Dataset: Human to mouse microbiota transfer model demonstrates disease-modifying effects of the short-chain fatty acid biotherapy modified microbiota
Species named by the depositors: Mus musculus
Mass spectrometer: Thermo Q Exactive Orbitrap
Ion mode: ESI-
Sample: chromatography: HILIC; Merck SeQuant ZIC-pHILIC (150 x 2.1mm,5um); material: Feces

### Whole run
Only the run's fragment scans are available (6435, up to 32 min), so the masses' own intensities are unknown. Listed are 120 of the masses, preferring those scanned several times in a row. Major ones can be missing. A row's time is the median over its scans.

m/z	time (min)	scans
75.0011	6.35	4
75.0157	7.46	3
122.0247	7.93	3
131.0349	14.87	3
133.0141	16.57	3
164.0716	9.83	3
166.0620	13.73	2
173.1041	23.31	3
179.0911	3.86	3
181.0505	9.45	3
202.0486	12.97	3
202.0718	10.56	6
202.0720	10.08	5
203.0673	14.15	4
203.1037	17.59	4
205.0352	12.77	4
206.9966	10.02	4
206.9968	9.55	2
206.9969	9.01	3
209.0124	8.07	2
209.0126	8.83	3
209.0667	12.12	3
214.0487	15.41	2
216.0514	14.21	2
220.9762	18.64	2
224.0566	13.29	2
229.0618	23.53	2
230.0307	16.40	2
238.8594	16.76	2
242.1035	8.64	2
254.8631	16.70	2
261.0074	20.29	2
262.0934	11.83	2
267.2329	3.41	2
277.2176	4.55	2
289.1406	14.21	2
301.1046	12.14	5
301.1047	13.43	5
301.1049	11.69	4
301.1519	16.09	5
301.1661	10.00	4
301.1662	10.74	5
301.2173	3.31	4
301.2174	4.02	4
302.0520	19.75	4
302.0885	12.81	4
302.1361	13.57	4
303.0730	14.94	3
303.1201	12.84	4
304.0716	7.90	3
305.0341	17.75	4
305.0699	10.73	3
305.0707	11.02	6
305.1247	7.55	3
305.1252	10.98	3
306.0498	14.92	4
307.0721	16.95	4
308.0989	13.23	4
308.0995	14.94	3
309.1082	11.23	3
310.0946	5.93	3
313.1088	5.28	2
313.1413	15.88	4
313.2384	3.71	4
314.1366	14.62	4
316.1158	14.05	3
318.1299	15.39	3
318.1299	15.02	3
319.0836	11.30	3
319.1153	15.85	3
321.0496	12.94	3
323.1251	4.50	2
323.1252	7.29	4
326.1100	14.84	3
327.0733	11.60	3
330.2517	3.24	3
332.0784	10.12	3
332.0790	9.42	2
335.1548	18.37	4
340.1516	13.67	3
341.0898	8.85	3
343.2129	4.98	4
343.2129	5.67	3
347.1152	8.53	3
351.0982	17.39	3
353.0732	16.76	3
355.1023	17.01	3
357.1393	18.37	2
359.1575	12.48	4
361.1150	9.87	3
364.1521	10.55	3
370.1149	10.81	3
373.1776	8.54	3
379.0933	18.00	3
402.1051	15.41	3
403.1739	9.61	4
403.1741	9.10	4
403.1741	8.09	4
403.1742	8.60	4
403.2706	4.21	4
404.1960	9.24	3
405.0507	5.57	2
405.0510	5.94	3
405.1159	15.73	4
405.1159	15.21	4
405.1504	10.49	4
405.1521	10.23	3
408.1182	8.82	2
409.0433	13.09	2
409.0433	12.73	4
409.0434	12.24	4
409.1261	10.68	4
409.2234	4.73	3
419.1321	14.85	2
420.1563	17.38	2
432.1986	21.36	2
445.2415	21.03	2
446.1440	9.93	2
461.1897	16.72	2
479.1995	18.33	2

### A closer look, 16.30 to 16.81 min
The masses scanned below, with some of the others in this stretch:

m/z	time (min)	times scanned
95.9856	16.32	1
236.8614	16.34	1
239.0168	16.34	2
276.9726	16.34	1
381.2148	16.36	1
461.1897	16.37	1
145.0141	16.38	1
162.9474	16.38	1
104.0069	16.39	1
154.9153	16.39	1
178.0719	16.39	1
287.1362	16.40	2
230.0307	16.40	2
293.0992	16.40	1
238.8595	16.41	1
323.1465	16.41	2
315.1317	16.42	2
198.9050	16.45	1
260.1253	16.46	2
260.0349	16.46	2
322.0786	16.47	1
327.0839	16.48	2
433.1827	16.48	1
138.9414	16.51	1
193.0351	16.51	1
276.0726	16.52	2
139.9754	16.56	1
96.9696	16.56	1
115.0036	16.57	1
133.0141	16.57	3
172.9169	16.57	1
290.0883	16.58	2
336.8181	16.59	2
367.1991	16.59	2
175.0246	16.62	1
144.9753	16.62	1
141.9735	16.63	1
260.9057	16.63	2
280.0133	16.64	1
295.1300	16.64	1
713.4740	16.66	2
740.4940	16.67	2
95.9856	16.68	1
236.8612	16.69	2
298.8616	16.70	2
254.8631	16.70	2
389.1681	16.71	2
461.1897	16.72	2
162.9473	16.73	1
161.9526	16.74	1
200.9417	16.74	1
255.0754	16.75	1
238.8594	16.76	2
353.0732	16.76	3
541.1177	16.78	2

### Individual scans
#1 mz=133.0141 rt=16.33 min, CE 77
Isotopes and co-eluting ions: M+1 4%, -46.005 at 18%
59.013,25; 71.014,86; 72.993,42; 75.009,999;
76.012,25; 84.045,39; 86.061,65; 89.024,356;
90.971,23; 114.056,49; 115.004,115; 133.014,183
Composition C4H5O5-; not identified further. Likely class: Carboxylic acids and derivatives.
Peak formulas, by exact mass: 133.014: precursor; 115.004: C4H3O4- (loss of H2O); 89.024: C3H5O3- (loss of CO2); 75.009: C2H3O3- (loss of C2H2O2); 72.993: C2HO3- (loss of C2H4O2); 71.014: C3H3O2- (loss of CH2O3)

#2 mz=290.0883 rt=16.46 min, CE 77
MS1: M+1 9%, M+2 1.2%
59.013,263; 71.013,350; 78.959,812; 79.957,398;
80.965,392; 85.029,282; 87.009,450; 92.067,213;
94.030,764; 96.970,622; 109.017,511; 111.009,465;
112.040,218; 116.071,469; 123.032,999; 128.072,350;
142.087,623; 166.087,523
C11H16NO8-; most likely C11H17NO8 as [M-H]-. No structure assigned.
Peak formulas, by exact mass: 166.087: C9H12NO2- (loss of C2H4O6); 142.087: C7H12NO2- (loss of C4H4O6); 128.072: C6H10NO2- (loss of C5H6O6); 123.032: C6H5NO2-•; 116.071: C5H10NO2- (loss of C6H6O6); 112.040: C5H6NO2- (loss of C6H10O6); 111.009: C5H3O3- (loss of C6H13NO5); 109.017: C5H3NO2-•; 94.030: C5H4NO- (loss of C6H12O7); 87.009: C3H3O3-; 85.029: C4H5O2-; 71.013: C3H3O2-; 59.013: C2H3O2-

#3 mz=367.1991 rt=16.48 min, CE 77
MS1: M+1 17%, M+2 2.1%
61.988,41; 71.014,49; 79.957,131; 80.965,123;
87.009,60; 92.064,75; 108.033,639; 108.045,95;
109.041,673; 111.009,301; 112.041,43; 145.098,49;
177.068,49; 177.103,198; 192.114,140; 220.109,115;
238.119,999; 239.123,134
By mass alone: 111.009 C5H3O3-, 109.041 C5H5N2O-, 108.045 C6H6NO-, 87.009 C3H3O3-.

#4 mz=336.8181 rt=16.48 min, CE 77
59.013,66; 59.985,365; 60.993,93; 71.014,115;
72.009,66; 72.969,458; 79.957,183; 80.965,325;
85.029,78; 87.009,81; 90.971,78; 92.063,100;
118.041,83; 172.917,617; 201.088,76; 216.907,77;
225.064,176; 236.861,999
Likely inorganic or metal-containing ion. The spectrum may be mixed.

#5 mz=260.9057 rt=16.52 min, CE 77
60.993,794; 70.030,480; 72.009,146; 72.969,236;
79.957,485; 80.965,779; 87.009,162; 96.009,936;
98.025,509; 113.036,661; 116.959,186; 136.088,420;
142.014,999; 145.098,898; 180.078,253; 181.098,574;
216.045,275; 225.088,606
Unassigned. The spectrum may be mixed.

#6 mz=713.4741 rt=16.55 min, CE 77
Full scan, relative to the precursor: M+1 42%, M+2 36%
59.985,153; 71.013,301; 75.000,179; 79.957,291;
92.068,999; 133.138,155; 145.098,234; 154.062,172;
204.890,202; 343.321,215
By mass alone: 154.062 C6H8N3O2-, 145.098 C6H13N2O2-, 71.013 C3H3O2-.

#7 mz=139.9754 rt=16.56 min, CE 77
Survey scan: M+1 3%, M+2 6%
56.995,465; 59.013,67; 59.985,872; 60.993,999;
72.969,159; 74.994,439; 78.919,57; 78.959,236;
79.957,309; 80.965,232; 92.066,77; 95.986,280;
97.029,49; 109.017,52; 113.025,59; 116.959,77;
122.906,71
Neutral losses: CO2 to 95.986. By mass alone: 59.013 C2H3O2-.

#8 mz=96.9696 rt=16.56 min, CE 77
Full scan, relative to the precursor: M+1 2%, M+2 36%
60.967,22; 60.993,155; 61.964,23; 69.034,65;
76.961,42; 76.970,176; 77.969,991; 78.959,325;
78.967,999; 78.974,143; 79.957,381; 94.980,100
Likely inorganic or metal-containing ion.

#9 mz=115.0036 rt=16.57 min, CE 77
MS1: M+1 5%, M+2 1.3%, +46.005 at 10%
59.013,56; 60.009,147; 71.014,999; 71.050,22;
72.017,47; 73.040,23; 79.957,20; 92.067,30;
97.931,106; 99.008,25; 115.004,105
Composition C4H3O4-; not identified further. Another ion of the same compound would help confirm this.
Peak formulas, by exact mass: 115.004: precursor; 71.014: C3H3O2- (loss of CO2); 59.013: C2H3O2- (loss of C2O2)

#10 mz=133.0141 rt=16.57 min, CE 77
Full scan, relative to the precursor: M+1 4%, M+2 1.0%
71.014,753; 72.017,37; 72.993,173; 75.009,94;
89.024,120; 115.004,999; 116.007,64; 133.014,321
Composition C4H5O5-; not identified further.
Peak formulas, by exact mass: 133.014: precursor; 115.004: C4H3O4- (loss of H2O); 89.024: C3H5O3- (loss of CO2); 75.009: C2H3O3- (loss of C2H2O2); 72.993: C2HO3- (loss of C2H4O2); 71.014: C3H3O2- (loss of CH2O3)

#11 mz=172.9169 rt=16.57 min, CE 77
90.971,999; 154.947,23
Likely inorganic or metal-containing ion.

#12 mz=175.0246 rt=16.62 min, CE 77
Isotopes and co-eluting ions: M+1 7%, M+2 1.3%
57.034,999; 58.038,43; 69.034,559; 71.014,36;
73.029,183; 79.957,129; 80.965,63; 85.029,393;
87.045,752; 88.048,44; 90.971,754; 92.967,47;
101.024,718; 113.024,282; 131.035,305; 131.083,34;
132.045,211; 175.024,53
C6H7O6-; most likely C6H8O6 as [M-H]-. No structure assigned.
Peak formulas, by exact mass: 175.024: precursor; 131.035: C5H7O4- (loss of CO2); 113.024: C5H5O3- (loss of CH2O3); 101.024: C4H5O3- (loss of C2H2O3); 87.045: C4H7O2- (loss of C2O4); 85.029: C4H5O2- (loss of C2H2O4); 73.029: C3H5O2- (loss of C3H2O4); 69.034: C4H5O- (loss of C2H2O5); 57.034: C3H5O- (loss of C3H2O5)

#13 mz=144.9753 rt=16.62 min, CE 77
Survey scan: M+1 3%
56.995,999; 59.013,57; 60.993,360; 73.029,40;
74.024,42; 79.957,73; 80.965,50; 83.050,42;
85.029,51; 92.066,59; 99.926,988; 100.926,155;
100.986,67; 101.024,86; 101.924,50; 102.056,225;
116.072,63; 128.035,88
No annotation.

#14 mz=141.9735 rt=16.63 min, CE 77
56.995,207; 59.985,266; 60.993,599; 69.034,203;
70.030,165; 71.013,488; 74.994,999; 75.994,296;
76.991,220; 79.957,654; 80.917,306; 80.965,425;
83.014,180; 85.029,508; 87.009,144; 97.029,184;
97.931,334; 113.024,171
Unknown.

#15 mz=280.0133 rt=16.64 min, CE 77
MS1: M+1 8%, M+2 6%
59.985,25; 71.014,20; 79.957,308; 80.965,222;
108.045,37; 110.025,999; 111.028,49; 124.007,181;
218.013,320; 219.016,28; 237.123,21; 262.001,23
Ion formula probably C8H10NO8S-.
Possible structures for C8H11NO8S [M-H]- (probability): O=C(O)CC(=O)C(=O)CC(=O)NCCS(=O)(=O)O (in silico): 0.10; none of these: 0.90
Peak formulas, by exact mass: 218.013: C7H8NO5S- (loss of CH2O3); 124.007: C2H6NO3S- (loss of C6H4O5); 110.025: C5H4NO2- (loss of C3H6O6S); 80.965: HO3S- (loss of C8H9NO5)

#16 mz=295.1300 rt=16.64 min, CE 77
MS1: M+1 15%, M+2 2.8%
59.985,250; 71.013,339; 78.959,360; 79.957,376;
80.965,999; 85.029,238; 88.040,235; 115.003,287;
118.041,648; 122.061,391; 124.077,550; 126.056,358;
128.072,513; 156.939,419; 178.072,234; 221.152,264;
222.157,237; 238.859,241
By mass alone: 128.072 C6H10NO2-, 126.056 C6H8NO2-, 124.077 C7H10NO-, 122.061 C7H8NO-, 118.041 C6H4N3-, 115.003 C4H3O4-, 88.040 C3H6NO2-, 85.029 C4H5O2-, 71.013 C3H3O2-.

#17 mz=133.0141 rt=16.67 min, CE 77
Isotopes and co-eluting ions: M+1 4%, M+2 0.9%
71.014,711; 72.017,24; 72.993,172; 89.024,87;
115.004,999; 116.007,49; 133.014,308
Composition C4H5O5-; not identified further.
Peak formulas, by exact mass: 133.014: precursor; 115.004: C4H3O4- (loss of H2O); 89.024: C3H5O3- (loss of CO2); 72.993: C2HO3- (loss of C2H4O2); 71.014: C3H3O2- (loss of CH2O3)

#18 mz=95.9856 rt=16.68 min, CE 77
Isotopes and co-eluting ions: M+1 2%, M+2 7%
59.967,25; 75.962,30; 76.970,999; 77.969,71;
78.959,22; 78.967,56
Likely inorganic or metal-containing ion.

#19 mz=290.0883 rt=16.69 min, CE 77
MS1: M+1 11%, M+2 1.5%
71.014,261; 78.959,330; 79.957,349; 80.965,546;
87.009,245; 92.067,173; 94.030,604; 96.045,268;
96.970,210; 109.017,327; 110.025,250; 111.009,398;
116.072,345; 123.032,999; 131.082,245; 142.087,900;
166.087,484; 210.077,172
C11H16NO8-; most likely C11H17NO8 as [M-H]-. No structure assigned.
Peak formulas, by exact mass: 210.077: C10H12NO4- (loss of CH4O4); 166.087: C9H12NO2- (loss of C2H4O6); 142.087: C7H12NO2- (loss of C4H4O6); 123.032: C6H5NO2-•; 116.072: C5H10NO2- (loss of C6H6O6); 111.009: C5H3O3- (loss of C6H13NO5); 110.025: C5H4NO2- (loss of C6H12O6); 109.017: C5H3NO2-•; 96.045: C5H6NO- (loss of C6H10O7); 94.030: C5H4NO- (loss of C6H12O7); 87.009: C3H3O3-; 71.014: C3H3O2-

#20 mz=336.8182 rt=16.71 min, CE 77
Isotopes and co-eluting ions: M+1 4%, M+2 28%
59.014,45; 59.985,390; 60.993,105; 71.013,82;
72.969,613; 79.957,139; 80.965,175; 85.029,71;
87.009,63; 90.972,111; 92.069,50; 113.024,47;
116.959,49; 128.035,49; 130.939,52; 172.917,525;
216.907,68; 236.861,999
Likely inorganic or metal-containing ion.

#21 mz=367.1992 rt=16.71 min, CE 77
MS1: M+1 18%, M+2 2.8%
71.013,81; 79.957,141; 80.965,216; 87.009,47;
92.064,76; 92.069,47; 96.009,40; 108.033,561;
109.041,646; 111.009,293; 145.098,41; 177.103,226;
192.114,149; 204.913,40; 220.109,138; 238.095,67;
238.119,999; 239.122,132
By mass alone: 111.009 C5H3O3-, 109.041 C5H5N2O-, 71.013 C3H3O2-. Formula candidates: C17H27N4O5-, score 0.13.

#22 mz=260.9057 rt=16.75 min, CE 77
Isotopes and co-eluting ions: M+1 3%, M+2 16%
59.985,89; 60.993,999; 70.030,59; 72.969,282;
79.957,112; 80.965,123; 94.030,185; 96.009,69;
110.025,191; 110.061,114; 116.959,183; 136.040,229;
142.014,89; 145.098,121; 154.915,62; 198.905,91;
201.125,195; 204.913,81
No confident match or formula.

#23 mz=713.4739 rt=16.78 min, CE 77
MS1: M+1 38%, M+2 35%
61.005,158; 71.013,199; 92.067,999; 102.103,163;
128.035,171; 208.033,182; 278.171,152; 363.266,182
By mass alone: 128.035 C5H6NO3-, 102.103 C4H12N3-, 71.013 C3H3O2-.

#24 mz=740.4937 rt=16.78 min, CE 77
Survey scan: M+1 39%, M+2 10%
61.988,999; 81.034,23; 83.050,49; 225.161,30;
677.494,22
Unassigned.

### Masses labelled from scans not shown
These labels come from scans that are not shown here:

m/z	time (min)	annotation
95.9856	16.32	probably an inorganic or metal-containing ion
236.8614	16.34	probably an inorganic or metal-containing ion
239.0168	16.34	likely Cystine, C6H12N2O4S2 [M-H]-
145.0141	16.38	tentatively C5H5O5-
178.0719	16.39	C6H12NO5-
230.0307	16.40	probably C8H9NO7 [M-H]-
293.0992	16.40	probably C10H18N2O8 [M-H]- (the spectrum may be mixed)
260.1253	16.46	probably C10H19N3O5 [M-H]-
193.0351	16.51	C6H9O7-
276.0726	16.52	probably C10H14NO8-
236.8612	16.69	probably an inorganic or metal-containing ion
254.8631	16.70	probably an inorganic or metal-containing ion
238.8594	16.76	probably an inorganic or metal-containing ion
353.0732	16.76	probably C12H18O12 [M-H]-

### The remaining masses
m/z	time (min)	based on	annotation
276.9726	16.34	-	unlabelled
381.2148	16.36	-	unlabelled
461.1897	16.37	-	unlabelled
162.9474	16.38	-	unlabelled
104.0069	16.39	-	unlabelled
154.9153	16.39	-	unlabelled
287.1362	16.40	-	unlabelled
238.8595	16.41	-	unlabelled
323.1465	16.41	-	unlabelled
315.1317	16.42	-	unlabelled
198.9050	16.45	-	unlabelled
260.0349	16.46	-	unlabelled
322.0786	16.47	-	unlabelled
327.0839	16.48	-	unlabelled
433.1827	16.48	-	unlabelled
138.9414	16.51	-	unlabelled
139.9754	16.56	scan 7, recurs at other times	unlabelled (perhaps background, or a peak's tail)
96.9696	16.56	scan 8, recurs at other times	probably an inorganic or metal-containing ion (perhaps background, or a peak's tail)
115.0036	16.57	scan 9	probably C4H3O4-
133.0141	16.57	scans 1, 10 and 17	C4H5O5-
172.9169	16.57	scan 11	probably an inorganic or metal-containing ion
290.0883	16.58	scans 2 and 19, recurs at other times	probably C11H17NO8 [M-H]- (perhaps background, or a peak's tail)
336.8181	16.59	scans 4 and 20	probably an inorganic or metal-containing ion
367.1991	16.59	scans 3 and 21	unlabelled
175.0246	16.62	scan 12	probably C6H8O6 [M-H]-
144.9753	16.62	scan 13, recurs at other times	unlabelled (perhaps background, or a peak's tail)
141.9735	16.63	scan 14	unlabelled
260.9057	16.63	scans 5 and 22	unlabelled
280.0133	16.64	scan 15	tentatively C8H10NO8S-
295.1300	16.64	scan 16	unlabelled
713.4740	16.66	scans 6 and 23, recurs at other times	unlabelled (perhaps background, or a peak's tail)
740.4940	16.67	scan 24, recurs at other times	unlabelled (perhaps background, or a peak's tail)
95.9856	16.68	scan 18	probably an inorganic or metal-containing ion
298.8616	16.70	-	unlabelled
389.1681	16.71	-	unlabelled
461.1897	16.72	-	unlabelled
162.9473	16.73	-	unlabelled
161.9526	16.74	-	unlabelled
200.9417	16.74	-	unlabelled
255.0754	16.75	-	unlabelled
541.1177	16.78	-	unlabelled